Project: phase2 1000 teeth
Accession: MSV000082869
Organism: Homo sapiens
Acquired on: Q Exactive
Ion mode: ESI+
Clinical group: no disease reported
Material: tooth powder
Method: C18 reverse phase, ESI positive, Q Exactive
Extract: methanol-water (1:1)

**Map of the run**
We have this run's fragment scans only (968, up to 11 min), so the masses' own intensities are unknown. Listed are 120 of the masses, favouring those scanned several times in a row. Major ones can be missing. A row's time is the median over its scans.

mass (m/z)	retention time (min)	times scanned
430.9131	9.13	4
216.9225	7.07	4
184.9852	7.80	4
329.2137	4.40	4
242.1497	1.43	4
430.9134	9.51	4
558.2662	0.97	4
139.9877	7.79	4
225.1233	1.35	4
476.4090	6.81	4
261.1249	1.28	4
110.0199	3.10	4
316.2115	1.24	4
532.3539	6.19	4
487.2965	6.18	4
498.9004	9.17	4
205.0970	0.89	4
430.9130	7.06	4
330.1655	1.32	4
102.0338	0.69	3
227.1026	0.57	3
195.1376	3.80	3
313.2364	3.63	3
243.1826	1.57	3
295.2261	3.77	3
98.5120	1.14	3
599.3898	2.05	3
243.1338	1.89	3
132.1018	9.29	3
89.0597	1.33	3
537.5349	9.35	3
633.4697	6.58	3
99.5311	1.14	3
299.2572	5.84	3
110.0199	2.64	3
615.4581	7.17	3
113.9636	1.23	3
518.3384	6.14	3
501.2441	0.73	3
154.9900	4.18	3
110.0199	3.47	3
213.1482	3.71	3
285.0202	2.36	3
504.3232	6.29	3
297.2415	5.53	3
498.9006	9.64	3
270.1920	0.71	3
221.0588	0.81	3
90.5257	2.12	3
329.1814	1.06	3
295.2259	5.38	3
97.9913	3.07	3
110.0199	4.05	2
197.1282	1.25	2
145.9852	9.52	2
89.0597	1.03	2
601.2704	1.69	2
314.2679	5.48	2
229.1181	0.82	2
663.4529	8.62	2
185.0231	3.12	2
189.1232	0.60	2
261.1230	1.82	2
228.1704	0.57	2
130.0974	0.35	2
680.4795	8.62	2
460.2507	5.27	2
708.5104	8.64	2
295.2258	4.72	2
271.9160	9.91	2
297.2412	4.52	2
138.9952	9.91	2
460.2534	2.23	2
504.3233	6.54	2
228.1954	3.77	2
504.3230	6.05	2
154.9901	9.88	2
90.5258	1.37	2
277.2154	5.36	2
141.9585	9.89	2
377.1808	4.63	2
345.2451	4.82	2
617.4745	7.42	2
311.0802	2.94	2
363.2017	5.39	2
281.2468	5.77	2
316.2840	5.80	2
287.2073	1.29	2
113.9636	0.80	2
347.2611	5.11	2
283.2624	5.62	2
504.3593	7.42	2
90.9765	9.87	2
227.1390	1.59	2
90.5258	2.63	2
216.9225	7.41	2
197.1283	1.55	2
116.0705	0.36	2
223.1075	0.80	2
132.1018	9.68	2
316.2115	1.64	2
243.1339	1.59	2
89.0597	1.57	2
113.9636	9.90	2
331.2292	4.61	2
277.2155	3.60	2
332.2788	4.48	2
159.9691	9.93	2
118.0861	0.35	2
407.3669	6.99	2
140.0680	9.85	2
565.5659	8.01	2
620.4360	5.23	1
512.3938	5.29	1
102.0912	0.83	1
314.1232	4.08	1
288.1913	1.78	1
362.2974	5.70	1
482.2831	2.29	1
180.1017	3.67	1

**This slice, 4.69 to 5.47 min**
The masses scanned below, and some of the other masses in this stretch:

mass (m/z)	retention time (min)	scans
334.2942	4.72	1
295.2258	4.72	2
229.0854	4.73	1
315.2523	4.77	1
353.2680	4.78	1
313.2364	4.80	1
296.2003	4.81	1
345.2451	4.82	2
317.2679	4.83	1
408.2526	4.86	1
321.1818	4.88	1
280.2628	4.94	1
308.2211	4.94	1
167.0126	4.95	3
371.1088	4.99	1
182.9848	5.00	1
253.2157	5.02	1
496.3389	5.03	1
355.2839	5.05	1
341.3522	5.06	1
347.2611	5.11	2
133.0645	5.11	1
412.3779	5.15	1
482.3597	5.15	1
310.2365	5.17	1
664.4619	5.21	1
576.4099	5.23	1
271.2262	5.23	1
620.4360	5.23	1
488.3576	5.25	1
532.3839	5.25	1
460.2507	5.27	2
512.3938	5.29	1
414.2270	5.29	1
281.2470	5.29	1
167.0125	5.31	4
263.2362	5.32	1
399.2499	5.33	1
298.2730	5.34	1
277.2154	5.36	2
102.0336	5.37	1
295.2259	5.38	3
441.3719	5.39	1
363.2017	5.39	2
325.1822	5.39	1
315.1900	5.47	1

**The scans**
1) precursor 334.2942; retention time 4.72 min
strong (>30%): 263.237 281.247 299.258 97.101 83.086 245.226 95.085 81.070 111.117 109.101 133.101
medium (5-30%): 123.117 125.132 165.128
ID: Likely formula C18H36O4 ([M+NH4]+, ion C18H40NO4+). Estimated probability 1.00. Likely class: Fatty Acyls.
Ranked candidates for C18H36O4 [M+NH4]+: 9,10-Dihydroxystearic acid, CCCCCCCCC(O)C(O)CCCCCCCC(=O)O 0.08; 9,18-dihydroxyoctadecanoic acid, O=C(O)CCCCCCCC(O)CCCCCCCCCO 0.07; 10,18-dihydroxyoctadecanoic acid, O=C(O)CCCCCCCCC(O)CCCCCCCCO 0.06; something else 0.79
Peak assignments: 81.070 C6H9+; 83.086 C6H11+; 95.085 C7H11+; 97.101 C7H13+; 109.101 C8H13+; 111.117 C8H15+; 123.117 C9H15+; 125.132 C9H17+; 133.101 C10H13+; 165.128 C11H17O+; 245.226 C18H29+; 263.237 C18H31O+; 281.247 C18H33O2+ (2 H2O + NH3 lost); 299.258 C18H35O3+ (H2O + NH3 lost)

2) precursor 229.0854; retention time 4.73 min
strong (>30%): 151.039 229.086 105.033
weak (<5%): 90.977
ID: Likely formula C14H12O3 ([M+H]+, ion C14H13O3+). Estimated probability 0.86. Likely class: Benzene and substituted derivatives.
Ranked candidates for C14H12O3 [M+H]+: oxybenzone, COc1ccc(C(=O)c2ccccc2)c(O)c1 0.44; (2-hydroxy-5-methoxyphenyl)-phenylmethanone, COc1ccc(O)c(C(=O)c2ccccc2)c1 0.04; (4-hydroxy-3-methoxyphenyl)-phenylmethanone, COc1cc(C(=O)c2ccccc2)ccc1O 0.04; something else 0.48
Peak assignments: 105.033 C7H5O+; 151.039 C8H7O3+ (C6H6 lost); 229.086 C14H13O3+ precursor

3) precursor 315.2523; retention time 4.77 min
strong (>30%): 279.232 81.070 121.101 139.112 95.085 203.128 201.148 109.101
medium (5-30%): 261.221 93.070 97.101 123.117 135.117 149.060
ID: Tentatively the lipid FA 18:1;O2 (C18H34O4, [M+H]+). Estimated probability 0.53.
Peak assignments: 81.070 C6H9+; 93.070 C7H9+; 95.085 C7H11+; 97.101 C7H13+; 109.101 C8H13+; 121.101 C9H13+; 123.117 C9H15+; 135.117 C10H15+; 139.112 C9H15O+; 201.148 C11H21O3+; 203.128 C10H19O4+; 261.221 C18H29O+ (3 H2O lost); 279.232 C18H31O2+ (2 H2O lost)

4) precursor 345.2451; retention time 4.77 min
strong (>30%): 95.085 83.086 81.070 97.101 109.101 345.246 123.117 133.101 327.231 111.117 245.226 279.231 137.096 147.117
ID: Ranked ion formulas (unconfirmed): C19H37O3S+ 0.69. Assuming C19H37O3S+: peaks explained: 279.231 C18H31O2+, 245.226 C18H29+, 147.117 C11H15+, 137.096 C9H13O+, 133.101 C10H13+, 123.117 C9H15+, 111.117 C8H15+, 109.101 C8H13+, 97.101 C7H13+, 95.085 C7H11+, 83.086 C6H11+, 81.070 C6H9+.

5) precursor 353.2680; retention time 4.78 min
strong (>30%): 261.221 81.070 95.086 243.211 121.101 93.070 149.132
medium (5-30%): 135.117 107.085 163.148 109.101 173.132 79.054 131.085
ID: [M+H]+ of MG 18:3, C21H36O4. Estimated probability 0.92.
Peak assignments: 79.054 C6H7+; 81.070 C6H9+; 93.070 C7H9+; 95.086 C7H11+; 107.085 C8H11+; 109.101 C8H13+; 121.101 C9H13+; 131.085 C10H11+; 135.117 C10H15+; 149.132 C11H17+; 163.148 C12H19+; 173.132 C13H17+; 243.211 C18H27+; 261.221 C18H29O+ (C3H8O3 lost)

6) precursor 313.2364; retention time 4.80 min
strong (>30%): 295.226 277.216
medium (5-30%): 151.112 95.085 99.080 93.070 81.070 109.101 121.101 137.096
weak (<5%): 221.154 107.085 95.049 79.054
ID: Level 3: related to FA 18:2;O, with +O (+15.9949 Da). So [M+H]+ of C18H32O4. Likely change: an extra oxygen (hydroxylated or oxidized form). The scaffold is a hypothesis.
Peak assignments: 79.054 C6H7+; 81.070 C6H9+; 93.070 C7H9+; 95.049 C6H7O+; 95.085 C7H11+; 99.080 C6H11O+; 107.085 C8H11+; 109.101 C8H13+; 121.101 C9H13+; 137.096 C9H13O+; 151.112 C10H15O+; 277.216 C18H29O2+ (2 H2O lost); 295.226 C18H31O3+ (H2O lost)

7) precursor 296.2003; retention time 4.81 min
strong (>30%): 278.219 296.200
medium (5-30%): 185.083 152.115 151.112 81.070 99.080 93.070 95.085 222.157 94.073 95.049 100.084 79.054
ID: Ion formula C20H26NO+; adduct and structure open. This scan alone may not settle the call.

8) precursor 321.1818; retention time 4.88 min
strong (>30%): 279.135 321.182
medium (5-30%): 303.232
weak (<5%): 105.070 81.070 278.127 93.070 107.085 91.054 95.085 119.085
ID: Likely formula C18H20N6 ([M+H]+, ion C18H21N6+). This scan alone may not settle the call. Estimated probability 0.72.
Peak assignments: 279.135 C15H15N6+ (C3H6 lost); 321.182 C18H21N6+ precursor

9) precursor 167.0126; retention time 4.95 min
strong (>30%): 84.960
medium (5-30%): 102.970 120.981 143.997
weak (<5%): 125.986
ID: Reads as inorganic or metal-containing ion. Estimated probability 0.80.

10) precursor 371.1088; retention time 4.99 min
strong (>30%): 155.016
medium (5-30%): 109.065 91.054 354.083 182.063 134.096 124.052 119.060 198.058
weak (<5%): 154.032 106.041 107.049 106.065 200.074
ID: Ion formula C16H23N2O4S2+; adduct and structure open. Estimated probability 0.98.
Peak assignments: 91.054 C7H7+; 109.065 C7H9O+; 119.060 C7H7N2+; 134.096 C9H12N+; 154.032 C7H8NOS+; 155.016 C7H7O2S+; 182.063 C9H12NOS+; 198.058 C9H12NO2S+; 354.083 C16H20NO4S2+ (NH3 lost)

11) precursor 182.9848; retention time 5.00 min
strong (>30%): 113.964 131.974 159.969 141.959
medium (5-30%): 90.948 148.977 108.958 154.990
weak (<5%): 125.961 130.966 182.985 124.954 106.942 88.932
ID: Reads as iron adduct ion (FeC5H7N2O2+). Estimated probability 0.91.

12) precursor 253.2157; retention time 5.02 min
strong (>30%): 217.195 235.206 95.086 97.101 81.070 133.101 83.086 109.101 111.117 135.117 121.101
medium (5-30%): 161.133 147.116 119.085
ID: Ion formula C16H29O2+; adduct and structure open. Estimated probability 1.00. Likely class: Fatty Acyls.
Peak assignments: 81.070 C6H9+; 83.086 C6H11+; 95.086 C7H11+; 97.101 C7H13+; 109.101 C8H13+; 111.117 C8H15+; 119.085 C9H11+; 121.101 C9H13+; 133.101 C10H13+; 135.117 C10H15+; 217.195 C16H25+ (2 H2O lost); 235.206 C16H27O+ (H2O lost)

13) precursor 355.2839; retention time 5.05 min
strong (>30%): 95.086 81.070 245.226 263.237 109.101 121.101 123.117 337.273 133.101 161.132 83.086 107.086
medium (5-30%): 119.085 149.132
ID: Likely formula C21H38O4 ([M+H]+, ion C21H39O4+). Estimated probability 0.95.
Peak assignments: 81.070 C6H9+; 83.086 C6H11+; 95.086 C7H11+; 107.086 C8H11+; 109.101 C8H13+; 119.085 C9H11+; 121.101 C9H13+; 123.117 C9H15+; 133.101 C10H13+; 149.132 C11H17+; 161.132 C12H17+; 245.226 C18H29+; 263.237 C18H31O+ (C3H8O3 lost); 337.273 C21H37O3+ (H2O lost)

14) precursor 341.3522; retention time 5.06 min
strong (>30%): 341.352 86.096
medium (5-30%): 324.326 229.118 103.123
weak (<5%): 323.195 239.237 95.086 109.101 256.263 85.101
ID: Likely formula C21H44N2O ([M+H]+, ion C21H45N2O+). Estimated probability 0.97. Likely class: Fatty Acyls.
Ranked candidates for C21H44N2O [M+H]+: N-(5-aminopentyl)hexadecanamide, CCCCCCCCCCCCCCCC(=O)NCCCCCN (in silico) 0.11; something else 0.89
Peak assignments: 86.096 C5H12N+; 103.123 C5H15N2+; 324.326 C21H42NO+ (NH3 lost); 341.352 C21H45N2O+ precursor

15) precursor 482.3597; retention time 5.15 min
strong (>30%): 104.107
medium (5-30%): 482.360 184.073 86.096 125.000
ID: Probably LPC O-16:0, C24H52NO6P, as [M+H]+. Estimated probability 0.84.
Peak assignments: 86.096 C5H12N+; 104.107 C5H14NO+; 125.000 C2H6O4P+; 184.073 C5H15NO4P+; 482.360 C24H53NO6P+ precursor

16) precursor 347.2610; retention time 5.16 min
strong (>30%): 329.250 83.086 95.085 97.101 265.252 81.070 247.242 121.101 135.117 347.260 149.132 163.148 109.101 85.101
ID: Ranked ion formulas (unconfirmed): C19H39O3S+ 0.74. Top candidate: [M+H]+ of C19H38O3S. Assuming C19H39O3S+: fragment formulas: 329.250 C19H37O2S+, 265.252 C18H33O+, 247.242 C18H31+, 163.148 C12H19+, 149.132 C11H17+, 135.117 C10H15+, 121.101 C9H13+, 109.101 C8H13+, 97.101 C7H13+, 95.085 C7H11+, 85.101 C6H13+, 83.086 C6H11+, 81.070 C6H9+. Losses from the precursor: H2O to 329.250.

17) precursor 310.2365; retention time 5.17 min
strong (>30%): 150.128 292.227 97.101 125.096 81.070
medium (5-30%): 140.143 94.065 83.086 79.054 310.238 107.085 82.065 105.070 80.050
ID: Ion formula C18H32NO3+; adduct and structure open. Estimated probability 1.00.
Peak assignments: 79.054 C6H7+; 80.050 C5H6N+; 81.070 C6H9+; 82.065 C5H8N+; 83.086 C6H11+; 94.065 C6H8N+; 97.101 C7H13+; 105.070 C8H9+; 107.085 C8H11+; 125.096 C8H13O+; 140.143 C9H18N+; 150.128 C10H16N+; 292.227 C18H30NO2+ (H2O lost); 310.238 C18H32NO3+ precursor

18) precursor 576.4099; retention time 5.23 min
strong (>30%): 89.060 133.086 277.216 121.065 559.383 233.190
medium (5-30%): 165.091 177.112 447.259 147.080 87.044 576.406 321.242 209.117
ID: Tentatively Anapoe-X-114, CC(C)(C)CC(C)(C)c1ccc(OCCOCCOCCOCCOCCOCCOCCOCCO)cc1 (C30H54O9, [M+NH4]+). Estimated probability 0.53.
Ranked candidates for C30H54O9 [M+NH4]+: Anapoe-X-114, CC(C)(C)CC(C)(C)c1ccc(OCCOCCOCCOCCOCCOCCOCCOCCO)cc1 0.53; CCCCCCCCc1ccc(OCCOCCOCCOCCOCCOCCOCCOCCO)cc1 0.11; something else 0.36
Peak assignments: 87.044 C4H7O2+; 89.060 C4H9O2+; 121.065 C8H9O+; 133.086 C6H13O3+; 147.080 C10H11O+; 165.091 C10H13O2+; 177.112 C8H17O4+; 209.117 C12H17O3+; 233.190 C16H25O+; 277.216 C18H29O2+; 447.259 C22H39O9+; 559.383 C30H55O9+ (NH3 lost); 576.406 C30H58NO9+ precursor

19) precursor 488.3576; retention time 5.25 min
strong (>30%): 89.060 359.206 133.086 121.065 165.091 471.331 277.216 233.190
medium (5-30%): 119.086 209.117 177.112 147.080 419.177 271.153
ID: [M+NH4]+ of C26H46O7, probably CC(C)(C)CC(C)(C)c1ccc(OCCOCCOCCOCCOCCOCCO)cc1. Estimated probability 0.78. Likely class: Benzene and substituted derivatives.
Ranked candidates for C26H46O7 [M+NH4]+: CC(C)(C)CC(C)(C)c1ccc(OCCOCCOCCOCCOCCOCCO)cc1 0.78; something else 0.22
Peak assignments: 119.086 C9H11+; 121.065 C8H9O+; 147.080 C10H11O+; 165.091 C10H13O2+; 209.117 C12H17O3+; 233.190 C16H25O+ (*CCOc1ccc(C(C)(C)CC(C)(C)C)cc1); 271.153 C14H23O5+; 359.206 C18H31O7+ (*c1ccc(OCCOCCOCCOCCOCCOCCO)cc1); 471.331 C26H47O7+ (NH3 lost)

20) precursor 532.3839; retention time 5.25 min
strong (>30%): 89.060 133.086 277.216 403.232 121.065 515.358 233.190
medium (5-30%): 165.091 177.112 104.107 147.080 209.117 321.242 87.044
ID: Ion formula C28H54NO8+; adduct and structure open. Estimated probability 1.00.
Peak assignments: 87.044 C4H7O2+; 121.065 C8H9O+; 147.080 C10H11O+; 165.091 C10H13O2+; 209.117 C12H17O3+; 233.190 C16H25O+; 277.216 C18H29O2+; 403.232 C20H35O8+; 515.358 C28H51O8+ (NH3 lost)

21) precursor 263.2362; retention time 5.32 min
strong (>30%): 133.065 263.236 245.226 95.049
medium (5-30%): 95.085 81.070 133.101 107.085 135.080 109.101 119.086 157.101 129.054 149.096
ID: Ion formula C18H31O+; adduct and structure open. Estimated probability 1.00.
Peak assignments: 81.070 C6H9+; 95.049 C6H7O+; 95.085 C7H11+; 107.085 C8H11+; 109.101 C8H13+; 119.086 C9H11+; 133.101 C10H13+; 135.080 C9H11O+; 149.096 C10H13O+; 245.226 C18H29+ (H2O lost); 263.236 C18H31O+ precursor

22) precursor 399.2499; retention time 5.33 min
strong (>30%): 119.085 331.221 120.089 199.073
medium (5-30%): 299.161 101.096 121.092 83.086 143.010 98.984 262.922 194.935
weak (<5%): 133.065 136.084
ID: [M+H]+ of C18H39O7P, probably Tri(butoxyethyl)phosphate, CCCCOCCOP(=O)(OCCOCCCC)OCCOCCCC. Estimated probability 0.90.
Ranked candidates for C18H39O7P [M+H]+: Tri(butoxyethyl)phosphate, CCCCOCCOP(=O)(OCCOCCCC)OCCOCCCC 0.90; something else 0.10
Peak assignments: 83.086 C6H11+; 98.984 H4O4P+; 101.096 C6H13O+ (*CCOCCCC); 119.085 C9H11+; 133.065 C9H9O+; 143.010 C2H8O5P+; 199.073 C6H16O5P+; 299.161 C12H28O6P+ (*OP(=O)(OCCOCCCC)OCCOCCCC)

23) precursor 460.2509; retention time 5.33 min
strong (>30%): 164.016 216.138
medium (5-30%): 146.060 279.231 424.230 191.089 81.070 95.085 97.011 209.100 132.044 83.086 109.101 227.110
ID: Tentative composition C26H38NO4S+. Estimated probability 0.70.
Peak assignments: 81.070 C6H9+; 83.086 C6H11+; 95.085 C7H11+; 97.011 C5H5S+; 109.101 C8H13+; 132.044 C8H6NO+; 146.060 C9H8NO+; 164.016 C8H6NOS+; 191.089 C12H15S+; 209.100 C12H17OS+; 216.138 C14H18NO+; 227.110 C12H19O2S+; 279.231 C18H31O2+; 424.230 C26H34NO2S+ (2 H2O lost)

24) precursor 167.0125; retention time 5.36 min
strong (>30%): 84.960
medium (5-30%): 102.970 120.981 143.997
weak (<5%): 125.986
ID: Reads as inorganic or metal-containing ion. Estimated probability 0.80.

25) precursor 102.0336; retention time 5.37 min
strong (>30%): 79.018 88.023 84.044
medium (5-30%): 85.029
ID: Unassigned.

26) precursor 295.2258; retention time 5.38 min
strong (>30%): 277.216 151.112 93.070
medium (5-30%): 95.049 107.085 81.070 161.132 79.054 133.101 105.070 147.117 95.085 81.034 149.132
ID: Tentatively the lipid FA 18:3;O (C18H30O3, [M+H]+). Estimated probability 0.55.
Peak assignments: 79.054 C6H7+; 81.034 C5H5O+; 81.070 C6H9+; 93.070 C7H9+; 95.049 C6H7O+; 95.085 C7H11+; 105.070 C8H9+; 107.085 C8H11+; 133.101 C10H13+; 147.117 C11H15+; 149.132 C11H17+; 151.112 C10H15O+; 161.132 C12H17+; 277.216 C18H29O2+ (H2O lost)

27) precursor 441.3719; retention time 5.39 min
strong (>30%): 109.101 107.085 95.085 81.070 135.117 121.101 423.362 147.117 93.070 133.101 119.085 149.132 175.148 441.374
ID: Ion formula C30H49O2+; adduct and structure open. Estimated probability 1.00. Likely class: Prenol lipids.
Ranked candidates for C30H48O2 [M+H]+: allobetulone, CC1(C)CCC23CCC4(C)C(CCC5C6(C)CCC(=O)C(C)(C)C6CCC54C)C2C1OC3 0.08; Betulinaldehyde, C=C(C)C1CCC2(C=O)CCC3(C)C(CCC4C5(C)CCC(O)C(C)(C)C5CCC43C)C12 0.04; CC1(C)CCC23CCC4(C)C(CCC5C6(C)C(=O)CCC(C)(C)C6CCC54C)C2C1OC3 0.04; C=C(C=O)C1CCC2(C)CCC3(C)C(CCC4C5(C)CCC(O)C(C)(C)C5CCC43C)C12 0.03; something else 0.81
Peak assignments: 81.070 C6H9+; 93.070 C7H9+; 95.085 C7H11+; 107.085 C8H11+; 109.101 C8H13+; 119.085 C9H11+; 121.101 C9H13+; 133.101 C10H13+; 135.117 C10H15+; 147.117 C11H15+; 149.132 C11H17+; 175.148 C13H19+; 423.362 C30H47O+ (H2O lost); 441.374 C30H49O2+ precursor

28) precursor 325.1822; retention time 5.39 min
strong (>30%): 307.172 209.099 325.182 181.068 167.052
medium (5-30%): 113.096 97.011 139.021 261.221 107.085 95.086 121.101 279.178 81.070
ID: Likely formula C18H28O3S ([M+H]+, ion C18H29O3S+). Estimated probability 0.79.
Peak assignments: 81.070 C6H9+; 95.086 C7H11+; 97.011 C5H5S+; 107.085 C8H11+; 113.096 C7H13O+; 121.101 C9H13+; 139.021 C7H7OS+; 167.052 C9H11OS+; 181.068 C10H13OS+; 209.099 C12H17OS+; 261.221 C18H29O+ (O2S lost); 279.178 C17H27OS+ (CH2O2 lost); 307.172 C18H27O2S+ (H2O lost); 325.182 C18H29O3S+ precursor

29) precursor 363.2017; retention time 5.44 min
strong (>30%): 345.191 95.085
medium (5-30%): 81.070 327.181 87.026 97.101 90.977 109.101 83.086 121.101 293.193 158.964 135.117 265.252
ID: Ranked ion formulas (unconfirmed): C17H31O8+ 0.51; C18H27N4O4+ 0.42. Top candidate: [M+H]+ of C17H30O8. Assuming C17H31O8+: assigned product ions: 345.191 C17H29O7+, 327.181 C17H27O6+, 135.117 C10H15+, 121.101 C9H13+, 109.101 C8H13+, 97.101 C7H13+, 95.085 C7H11+, 83.086 C6H11+, 81.070 C6H9+. Losses from the precursor: H2O to 345.191, 2 H2O to 327.181.

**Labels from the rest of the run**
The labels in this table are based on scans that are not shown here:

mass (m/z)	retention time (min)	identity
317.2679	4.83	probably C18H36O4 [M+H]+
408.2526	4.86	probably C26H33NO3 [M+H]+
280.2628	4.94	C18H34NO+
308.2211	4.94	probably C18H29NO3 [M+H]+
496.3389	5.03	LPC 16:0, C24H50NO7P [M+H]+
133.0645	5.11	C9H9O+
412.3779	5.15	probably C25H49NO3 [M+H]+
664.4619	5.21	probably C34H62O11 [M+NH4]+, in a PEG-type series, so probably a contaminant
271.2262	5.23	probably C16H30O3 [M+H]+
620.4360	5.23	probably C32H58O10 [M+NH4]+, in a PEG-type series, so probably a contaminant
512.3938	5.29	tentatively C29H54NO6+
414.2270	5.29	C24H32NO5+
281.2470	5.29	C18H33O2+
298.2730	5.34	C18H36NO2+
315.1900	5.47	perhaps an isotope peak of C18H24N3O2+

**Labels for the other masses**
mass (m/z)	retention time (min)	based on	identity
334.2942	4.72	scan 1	probably C18H36O4 [M+NH4]+
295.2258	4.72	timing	probably [M+H-H2O]+ of the molecule that gives 313.2364 (C18H32O4)
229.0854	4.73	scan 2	probably C14H12O3 [M+H]+
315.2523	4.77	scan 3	tentatively FA 18:1;O2, C18H34O4 [M+H]+
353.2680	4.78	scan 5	MG 18:3, C21H36O4 [M+H]+
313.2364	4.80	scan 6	probably C18H32O4 [M+H]+
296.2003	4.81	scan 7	probably C20H26NO+
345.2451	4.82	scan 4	not assigned
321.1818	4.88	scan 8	probably C18H20N6 [M+H]+
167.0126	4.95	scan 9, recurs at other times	probably an inorganic or metal-containing ion (perhaps background, or a peak's tail)
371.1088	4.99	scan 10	C16H23N2O4S2+
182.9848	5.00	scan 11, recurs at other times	probably an iron adduct ion (perhaps background, or a peak's tail)
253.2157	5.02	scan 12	C16H29O2+
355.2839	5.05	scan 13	probably C21H38O4 [M+H]+
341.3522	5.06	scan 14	probably C21H44N2O [M+H]+
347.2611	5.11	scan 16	not assigned
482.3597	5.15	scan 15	likely LPC O-16:0, C24H52NO6P [M+H]+
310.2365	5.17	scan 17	C18H32NO3+
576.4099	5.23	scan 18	tentatively Anapoe-X-114, C30H54O9 [M+NH4]+, usually a lab contaminant
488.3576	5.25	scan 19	likely CC(C)(C)CC(C)(C)c1ccc(OCCOCCOCCOCCOCCOCCO)cc1, C26H46O7 [M+NH4]+, usually a lab contaminant
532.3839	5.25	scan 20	C28H54NO8+, in a PEG-type series, so probably a contaminant
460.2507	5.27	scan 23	tentatively C26H38NO4S+
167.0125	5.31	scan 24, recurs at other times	probably an inorganic or metal-containing ion (perhaps background, or a peak's tail)
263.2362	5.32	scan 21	C18H31O+
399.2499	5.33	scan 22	likely Tri(butoxyethyl)phosphate, C18H39O7P [M+H]+, usually a lab contaminant
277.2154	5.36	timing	probably [M+H-H2O]+ of the molecule that gives 295.2259 (tentatively FA 18:3;O)
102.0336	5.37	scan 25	not assigned
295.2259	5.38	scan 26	tentatively FA 18:3;O, C18H30O3 [M+H]+
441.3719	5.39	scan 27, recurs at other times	C30H49O2+ (perhaps background, or a peak's tail)
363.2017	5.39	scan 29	not assigned
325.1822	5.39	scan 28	probably C18H28O3S [M+H]+

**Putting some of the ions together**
- At 4.80 min, 2 masses probably come from one molecule, C18H32O4: 313.2364 [M+H]+ and 295.2258 [M+H-H2O]+.
- At 5.38 min, 2 masses probably come from one molecule, tentatively FA 18:3;O (C18H30O3): 295.2259 [M+H]+ and 277.2154 [M+H-H2O]+.